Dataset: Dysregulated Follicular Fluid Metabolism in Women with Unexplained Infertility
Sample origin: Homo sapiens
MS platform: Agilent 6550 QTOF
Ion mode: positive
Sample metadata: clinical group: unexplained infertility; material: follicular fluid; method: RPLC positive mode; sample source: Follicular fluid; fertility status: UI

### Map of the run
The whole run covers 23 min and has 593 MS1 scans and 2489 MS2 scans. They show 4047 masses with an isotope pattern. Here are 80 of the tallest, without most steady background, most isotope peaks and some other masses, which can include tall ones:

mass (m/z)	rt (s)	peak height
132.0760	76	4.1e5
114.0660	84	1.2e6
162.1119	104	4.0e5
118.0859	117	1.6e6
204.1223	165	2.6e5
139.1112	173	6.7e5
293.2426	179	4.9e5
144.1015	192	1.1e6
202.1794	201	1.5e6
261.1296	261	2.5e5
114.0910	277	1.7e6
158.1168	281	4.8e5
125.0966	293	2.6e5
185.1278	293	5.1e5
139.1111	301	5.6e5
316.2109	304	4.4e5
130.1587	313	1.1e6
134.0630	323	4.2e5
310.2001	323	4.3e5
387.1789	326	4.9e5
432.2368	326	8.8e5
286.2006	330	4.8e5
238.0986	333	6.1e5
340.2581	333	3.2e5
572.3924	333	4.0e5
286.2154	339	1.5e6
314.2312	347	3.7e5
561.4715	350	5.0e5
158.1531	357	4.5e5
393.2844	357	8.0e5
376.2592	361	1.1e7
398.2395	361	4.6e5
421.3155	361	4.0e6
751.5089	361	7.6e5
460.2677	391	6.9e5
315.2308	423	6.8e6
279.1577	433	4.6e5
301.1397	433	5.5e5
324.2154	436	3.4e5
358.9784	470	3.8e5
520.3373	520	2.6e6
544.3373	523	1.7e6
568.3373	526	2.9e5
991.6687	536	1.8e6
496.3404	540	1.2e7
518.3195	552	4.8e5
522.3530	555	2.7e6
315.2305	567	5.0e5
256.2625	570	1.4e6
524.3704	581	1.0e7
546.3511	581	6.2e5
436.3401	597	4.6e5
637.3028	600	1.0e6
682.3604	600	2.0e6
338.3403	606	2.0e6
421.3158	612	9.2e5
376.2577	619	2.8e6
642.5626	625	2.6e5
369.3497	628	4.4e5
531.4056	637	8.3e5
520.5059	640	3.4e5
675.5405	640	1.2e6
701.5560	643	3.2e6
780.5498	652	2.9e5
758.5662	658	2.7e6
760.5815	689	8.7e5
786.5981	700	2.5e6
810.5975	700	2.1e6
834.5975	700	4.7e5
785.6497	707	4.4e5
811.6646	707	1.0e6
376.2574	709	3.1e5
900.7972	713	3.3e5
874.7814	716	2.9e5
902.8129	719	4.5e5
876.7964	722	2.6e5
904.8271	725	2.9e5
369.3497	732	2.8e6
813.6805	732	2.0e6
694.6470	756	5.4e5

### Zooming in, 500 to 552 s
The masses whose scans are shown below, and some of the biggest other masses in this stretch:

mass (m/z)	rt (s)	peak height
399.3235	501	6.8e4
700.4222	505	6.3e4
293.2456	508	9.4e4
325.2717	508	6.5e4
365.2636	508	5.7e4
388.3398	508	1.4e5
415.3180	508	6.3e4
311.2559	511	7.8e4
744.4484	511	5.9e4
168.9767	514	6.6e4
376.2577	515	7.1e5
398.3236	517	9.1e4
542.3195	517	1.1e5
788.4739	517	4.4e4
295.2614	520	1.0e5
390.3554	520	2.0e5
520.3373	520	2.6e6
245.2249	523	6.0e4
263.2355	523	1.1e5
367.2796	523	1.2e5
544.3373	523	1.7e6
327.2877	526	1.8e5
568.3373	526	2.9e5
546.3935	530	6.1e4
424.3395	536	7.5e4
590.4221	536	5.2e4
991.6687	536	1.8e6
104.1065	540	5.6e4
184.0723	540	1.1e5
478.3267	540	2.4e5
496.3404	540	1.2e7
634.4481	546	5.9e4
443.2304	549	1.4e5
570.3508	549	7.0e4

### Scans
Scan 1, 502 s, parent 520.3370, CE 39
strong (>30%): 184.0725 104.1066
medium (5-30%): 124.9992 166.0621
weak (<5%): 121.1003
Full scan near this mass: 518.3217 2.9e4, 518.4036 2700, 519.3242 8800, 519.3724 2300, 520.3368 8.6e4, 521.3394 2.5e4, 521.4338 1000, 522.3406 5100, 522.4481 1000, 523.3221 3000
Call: Lipid: LPC 18:2 (C26H50NO7P, [M+H]+). The chain is known only by its carbons and double bonds.
Annotated peaks: 104.1066: C5H14NO+; 121.1003: C9H13+; 124.9992: C2H6O4P+; 166.0621: C5H13NO3P+; 184.0725: C5H15NO4P+

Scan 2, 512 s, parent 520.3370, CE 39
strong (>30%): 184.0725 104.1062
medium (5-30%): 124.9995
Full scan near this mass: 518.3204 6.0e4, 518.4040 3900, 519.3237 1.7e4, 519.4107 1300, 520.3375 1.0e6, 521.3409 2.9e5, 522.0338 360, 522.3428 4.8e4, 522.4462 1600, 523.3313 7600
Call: Lipid: LPC 18:2 (C26H50NO7P, [M+H]+). The chain is known only by its carbons and double bonds.
Annotated peaks: 104.1062: C5H14NO+; 124.9995: C2H6O4P+; 184.0725: C5H15NO4P+

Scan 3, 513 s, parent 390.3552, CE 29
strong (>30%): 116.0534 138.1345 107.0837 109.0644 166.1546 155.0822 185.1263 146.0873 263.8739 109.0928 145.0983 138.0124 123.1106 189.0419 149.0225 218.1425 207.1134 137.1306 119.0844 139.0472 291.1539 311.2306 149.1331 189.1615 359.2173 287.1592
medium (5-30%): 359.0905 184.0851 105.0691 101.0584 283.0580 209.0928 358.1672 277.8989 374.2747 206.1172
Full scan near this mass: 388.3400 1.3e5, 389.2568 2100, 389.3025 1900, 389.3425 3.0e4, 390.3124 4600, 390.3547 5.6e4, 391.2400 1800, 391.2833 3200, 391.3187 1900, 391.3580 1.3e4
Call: Low-mass fragments fit 119.0844 C9H11+, 109.0644 C7H9O+, 105.0691 C8H9+.

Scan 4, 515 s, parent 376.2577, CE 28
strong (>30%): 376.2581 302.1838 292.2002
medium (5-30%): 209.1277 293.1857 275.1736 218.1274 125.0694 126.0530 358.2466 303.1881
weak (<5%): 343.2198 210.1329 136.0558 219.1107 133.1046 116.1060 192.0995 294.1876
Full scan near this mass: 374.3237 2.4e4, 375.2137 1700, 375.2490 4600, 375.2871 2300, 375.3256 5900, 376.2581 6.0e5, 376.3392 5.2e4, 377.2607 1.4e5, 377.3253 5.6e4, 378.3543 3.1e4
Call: The ion is C21H34N3O3+. Confidence 0.94. Class: Benzene and substituted derivatives.
Annotated peaks: 116.1060: C6H14NO+; 125.0694: C6H9N2O+; 209.1277: C11H17N2O2+ loss of C10H17NO; 218.1274: C12H16N3O+ loss of C9H18O2; 219.1107: C12H15N2O2+ loss of C9H19NO; 275.1736: C16H23N2O2+ loss of C5H11NO; 292.2002: C16H26N3O2+ loss of C5H8O; 293.1857: C16H25N2O3+ loss of C5H9N; 302.1838: C17H24N3O2+ loss of C4H10O; 358.2466: C21H32N3O2+ loss of H2O; 376.2581: C21H34N3O3+ (precursor)

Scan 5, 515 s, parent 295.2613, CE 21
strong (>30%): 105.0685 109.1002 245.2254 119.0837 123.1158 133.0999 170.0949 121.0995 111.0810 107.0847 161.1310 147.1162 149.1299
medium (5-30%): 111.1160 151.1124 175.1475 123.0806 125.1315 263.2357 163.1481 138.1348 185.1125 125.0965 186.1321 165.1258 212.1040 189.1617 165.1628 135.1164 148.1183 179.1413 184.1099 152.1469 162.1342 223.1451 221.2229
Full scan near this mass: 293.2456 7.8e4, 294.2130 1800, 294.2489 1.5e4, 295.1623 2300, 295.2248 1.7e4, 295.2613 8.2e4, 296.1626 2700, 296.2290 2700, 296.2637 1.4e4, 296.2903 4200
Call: The ion is C19H35O2+. Confidence 1.00. Class: Fatty Acyls.
Annotated peaks: 105.0685: C8H9+; 107.0847: C8H11+ loss of C11H24O2; 109.1002: C8H13+ loss of C11H22O2; 111.1160: C8H15+ loss of C11H20O2; 121.0995: C9H13+ loss of C10H22O2; 123.0806: C8H11O+ loss of C11H24O; 123.1158: C9H15+ loss of C10H20O2; 125.1315: C9H17+ loss of C10H18O2; 133.0999: C10H13+; 135.1164: C10H15+ loss of C9H20O2; 147.1162: C11H15+; 161.1310: C12H17+; 163.1481: C12H19+ loss of C7H16O2; 165.1258: C11H17O+ loss of C8H18O; 165.1628: C12H21+ loss of C7H14O2; 179.1413: C12H19O+ loss of C7H16O; 245.2254: C18H29+; 263.2357: C18H31O+ loss of CH4O

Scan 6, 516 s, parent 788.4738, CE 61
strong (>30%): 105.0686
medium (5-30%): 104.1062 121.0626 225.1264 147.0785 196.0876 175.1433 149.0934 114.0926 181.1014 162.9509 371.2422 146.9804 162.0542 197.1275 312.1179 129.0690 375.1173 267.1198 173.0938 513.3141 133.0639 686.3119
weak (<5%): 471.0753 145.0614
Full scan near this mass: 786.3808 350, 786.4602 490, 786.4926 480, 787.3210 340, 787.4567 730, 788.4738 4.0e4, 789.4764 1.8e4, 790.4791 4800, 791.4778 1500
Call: Low-mass fragments fit 129.0690 C10H9+, 105.0686 C8H9+, 104.1062 C5H14NO+.

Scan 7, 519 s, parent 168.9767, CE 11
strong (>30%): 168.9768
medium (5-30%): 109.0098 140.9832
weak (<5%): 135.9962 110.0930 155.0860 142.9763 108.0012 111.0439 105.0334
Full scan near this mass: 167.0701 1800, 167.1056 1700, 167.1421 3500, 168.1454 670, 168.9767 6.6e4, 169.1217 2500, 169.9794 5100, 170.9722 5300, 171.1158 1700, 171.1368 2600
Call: Tentative formulas, best first: C7H5OS2+ 0.92. If C7H5OS2+: fragment formulas: 109.0098 C6H5S+, 105.0334 C7H5O+.

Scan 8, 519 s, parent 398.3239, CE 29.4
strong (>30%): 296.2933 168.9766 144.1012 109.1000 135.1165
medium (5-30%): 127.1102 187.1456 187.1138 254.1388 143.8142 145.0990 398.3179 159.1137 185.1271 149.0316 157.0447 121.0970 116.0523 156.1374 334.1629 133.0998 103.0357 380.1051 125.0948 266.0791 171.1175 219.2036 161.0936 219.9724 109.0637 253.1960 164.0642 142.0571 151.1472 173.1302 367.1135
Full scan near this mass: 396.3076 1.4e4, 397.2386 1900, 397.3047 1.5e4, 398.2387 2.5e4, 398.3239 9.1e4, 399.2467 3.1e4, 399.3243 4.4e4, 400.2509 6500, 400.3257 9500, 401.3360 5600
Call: Best ion formula, uncertain: C23H44NO4+.

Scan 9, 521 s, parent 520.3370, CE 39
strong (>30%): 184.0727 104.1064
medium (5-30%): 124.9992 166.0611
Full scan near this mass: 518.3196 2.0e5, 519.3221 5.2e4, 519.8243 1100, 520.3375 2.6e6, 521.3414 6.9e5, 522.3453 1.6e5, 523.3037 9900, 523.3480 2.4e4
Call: Level 3: LPC 18:2 | C26H50NO7P | [M+H]+. Double-bond position and branching are not determined.
Annotated peaks: 104.1064: C5H14NO+; 124.9992: C2H6O4P+; 166.0611: C5H13NO3P+; 184.0727: C5H15NO4P+

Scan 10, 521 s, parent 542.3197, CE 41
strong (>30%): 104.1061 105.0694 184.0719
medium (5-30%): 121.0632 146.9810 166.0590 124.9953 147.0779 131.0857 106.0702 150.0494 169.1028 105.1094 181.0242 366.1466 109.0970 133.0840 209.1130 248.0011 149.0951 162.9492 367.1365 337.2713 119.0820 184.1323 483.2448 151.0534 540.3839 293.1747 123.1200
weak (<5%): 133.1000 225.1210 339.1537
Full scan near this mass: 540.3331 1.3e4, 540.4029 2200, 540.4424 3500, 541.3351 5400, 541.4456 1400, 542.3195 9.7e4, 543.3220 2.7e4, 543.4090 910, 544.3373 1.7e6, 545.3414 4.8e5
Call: This mass peaks at the same time as that of scan 1, and the two masses fit one molecule, C26H50NO7P, as [M+H]+ there and [M+Na]+ here. Likely the lipid LPC 18:2 (C26H50NO7P, [M+Na]+). Another ion of the same compound would help confirm this. Confidence 0.83.
Annotated peaks: 104.1061: C5H14NO+; 105.0694: C8H9+; 121.0632: C8H9O+; 131.0857: C10H11+; 133.1000: C10H13+; 146.9810: C2H5NaO4P+; 147.0779: C8H12NaO+; 149.0951: C10H13O+; 151.0534: C12H7+; 184.1323: C10H18NO2+; 209.1130: C10H18NaO3+; 337.2713: C21H37O3+; 483.2448: C23H41NaO7P+ loss of C3H9N

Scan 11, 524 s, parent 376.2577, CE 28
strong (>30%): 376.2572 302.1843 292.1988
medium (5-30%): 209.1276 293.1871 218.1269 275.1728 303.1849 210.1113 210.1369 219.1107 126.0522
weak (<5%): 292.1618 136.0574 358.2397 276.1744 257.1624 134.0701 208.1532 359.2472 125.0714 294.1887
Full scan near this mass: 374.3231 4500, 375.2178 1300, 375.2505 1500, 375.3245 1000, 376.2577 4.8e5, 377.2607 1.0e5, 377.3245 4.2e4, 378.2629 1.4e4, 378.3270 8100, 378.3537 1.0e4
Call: [M+H]+ of C21H33N3O3; best candidate, uncertain: CC(C)(C)C(=O)Nc1cc(NC(=O)C(C)(C)C)cc(NC(=O)C(C)(C)C)c1. Confidence 0.50. Class: Benzene and substituted derivatives.
Structure candidates for C21H33N3O3 [M+H]+, most likely first: CC(C)(C)C(=O)Nc1cc(NC(=O)C(C)(C)C)cc(NC(=O)C(C)(C)C)c1 50%; other 50%
Annotated peaks: 134.0701: C7H8N3+; 209.1276: C11H17N2O2+ loss of C10H17NO; 210.1113: C11H16NO3+ loss of C10H18N2; 218.1269: C12H16N3O+ loss of C9H18O2; 219.1107: C12H15N2O2+ loss of C9H19NO; 257.1624: C16H21N2O+ loss of C5H13NO2; 275.1728: C16H23N2O2+ loss of C5H11NO; 292.1988: C16H26N3O2+ loss of C5H8O; 302.1843: C17H24N3O2+ loss of C4H10O; 376.2572: C21H34N3O3+ (precursor)

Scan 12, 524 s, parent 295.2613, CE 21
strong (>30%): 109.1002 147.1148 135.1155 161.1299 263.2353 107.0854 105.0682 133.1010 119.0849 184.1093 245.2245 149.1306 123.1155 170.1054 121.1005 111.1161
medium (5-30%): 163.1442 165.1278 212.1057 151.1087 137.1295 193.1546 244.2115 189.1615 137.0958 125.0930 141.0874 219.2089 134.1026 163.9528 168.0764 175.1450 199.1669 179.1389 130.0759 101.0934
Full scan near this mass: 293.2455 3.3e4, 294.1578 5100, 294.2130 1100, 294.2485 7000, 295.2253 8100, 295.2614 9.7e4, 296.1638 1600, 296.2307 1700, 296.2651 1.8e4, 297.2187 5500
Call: A weak lead: FA 18:2 methyl ester, C19H34O2, [M+H]+.

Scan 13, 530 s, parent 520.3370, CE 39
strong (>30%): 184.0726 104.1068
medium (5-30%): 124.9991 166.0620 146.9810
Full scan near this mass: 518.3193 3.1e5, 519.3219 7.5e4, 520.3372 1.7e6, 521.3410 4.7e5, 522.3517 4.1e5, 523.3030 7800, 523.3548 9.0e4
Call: C26H51NO7P+; most likely C26H50NO7P as [M+H]+. No structure assigned. Confidence 0.96. Class: Glycerophospholipids.
Annotated peaks: 104.1068: C5H14NO+; 124.9991: C2H6O4P+; 166.0620: C5H13NO3P+; 184.0726: C5H15NO4P+

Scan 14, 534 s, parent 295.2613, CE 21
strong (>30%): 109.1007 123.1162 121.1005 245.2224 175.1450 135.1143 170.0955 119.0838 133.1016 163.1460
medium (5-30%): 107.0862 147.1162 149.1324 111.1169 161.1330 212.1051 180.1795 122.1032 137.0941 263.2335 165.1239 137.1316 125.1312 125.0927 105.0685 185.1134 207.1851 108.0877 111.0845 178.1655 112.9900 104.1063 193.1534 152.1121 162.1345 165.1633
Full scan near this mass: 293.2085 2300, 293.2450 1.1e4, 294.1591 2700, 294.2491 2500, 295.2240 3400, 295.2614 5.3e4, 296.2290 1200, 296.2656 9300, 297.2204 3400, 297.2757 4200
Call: The ion is C19H35O2+. This scan alone may not settle the call.

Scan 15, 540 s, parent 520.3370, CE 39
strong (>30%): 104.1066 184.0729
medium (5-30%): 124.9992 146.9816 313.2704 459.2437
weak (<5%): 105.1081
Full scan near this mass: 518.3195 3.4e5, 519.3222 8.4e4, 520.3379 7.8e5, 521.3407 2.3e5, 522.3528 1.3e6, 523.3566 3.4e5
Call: C26H51NO7P+; most likely C26H50NO7P as [M+H]+. No structure assigned. Confidence 0.86. Class: Glycerophospholipids.
Annotated peaks: 104.1066: C5H14NO+; 124.9992: C2H6O4P+; 184.0729: C5H15NO4P+; 313.2704: C19H37O3+

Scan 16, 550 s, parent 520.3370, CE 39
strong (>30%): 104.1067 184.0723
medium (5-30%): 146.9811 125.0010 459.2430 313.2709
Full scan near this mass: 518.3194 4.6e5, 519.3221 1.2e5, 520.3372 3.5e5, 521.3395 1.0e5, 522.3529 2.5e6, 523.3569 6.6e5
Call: C26H51NO7P+; most likely C26H50NO7P as [M+H]+. No structure assigned. Confidence 0.86. Class: Glycerophospholipids.
Annotated peaks: 104.1067: C5H14NO+; 184.0723: C5H15NO4P+; 313.2709: C19H37O3+

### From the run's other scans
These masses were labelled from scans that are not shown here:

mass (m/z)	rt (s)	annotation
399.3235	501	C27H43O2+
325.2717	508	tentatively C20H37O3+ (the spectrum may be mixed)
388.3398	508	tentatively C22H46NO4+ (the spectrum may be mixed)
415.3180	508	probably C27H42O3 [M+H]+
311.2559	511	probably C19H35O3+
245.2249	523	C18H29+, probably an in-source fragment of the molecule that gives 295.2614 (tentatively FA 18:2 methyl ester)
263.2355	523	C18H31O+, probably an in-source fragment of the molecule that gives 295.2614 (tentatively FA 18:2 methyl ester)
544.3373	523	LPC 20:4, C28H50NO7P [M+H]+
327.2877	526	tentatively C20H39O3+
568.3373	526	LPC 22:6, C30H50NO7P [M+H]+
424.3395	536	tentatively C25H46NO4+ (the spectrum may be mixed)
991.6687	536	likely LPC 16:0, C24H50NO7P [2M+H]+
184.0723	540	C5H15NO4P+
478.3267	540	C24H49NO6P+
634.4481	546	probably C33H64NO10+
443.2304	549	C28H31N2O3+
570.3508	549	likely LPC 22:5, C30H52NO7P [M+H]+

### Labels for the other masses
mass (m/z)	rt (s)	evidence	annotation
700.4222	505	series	likely a PEG-type polymer or detergent, one of a series 44.026 Da apart in neutral mass
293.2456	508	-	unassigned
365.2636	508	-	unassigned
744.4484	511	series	likely a PEG-type polymer or detergent, one of a series 44.026 Da apart in neutral mass
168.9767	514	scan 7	unassigned
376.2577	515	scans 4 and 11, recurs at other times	tentatively CC(C)(C)C(=O)Nc1cc(NC(=O)C(C)(C)C)cc(NC(=O)C(C)(C)C)c1, C21H33N3O3 [M+H]+, usually a lab contaminant (perhaps background, or a peak's tail)
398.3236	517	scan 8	tentatively C23H44NO4+, in a PEG-type series, so probably a contaminant
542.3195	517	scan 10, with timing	probably [M+Na]+ of the molecule that gives 520.3373 (LPC 18:2)
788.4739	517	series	likely a PEG-type polymer or detergent, one of a series 44.026 Da apart in neutral mass
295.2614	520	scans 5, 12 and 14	tentatively FA 18:2 methyl ester, C19H34O2 [M+H]+
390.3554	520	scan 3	unassigned
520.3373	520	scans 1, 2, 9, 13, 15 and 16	LPC 18:2, C26H50NO7P [M+H]+
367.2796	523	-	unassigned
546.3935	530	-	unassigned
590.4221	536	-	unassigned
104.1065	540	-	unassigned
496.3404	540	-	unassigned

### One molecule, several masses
- At 520 s, 2 masses probably come from one molecule, LPC 18:2 (C26H50NO7P): 520.3373 [M+H]+ and 542.3195 [M+Na]+.
- At 520 s, 3 masses probably come from one molecule, tentatively FA 18:2 methyl ester (C19H34O2): 295.2614 [M+H]+, 245.2249 fragment and 263.2355 fragment.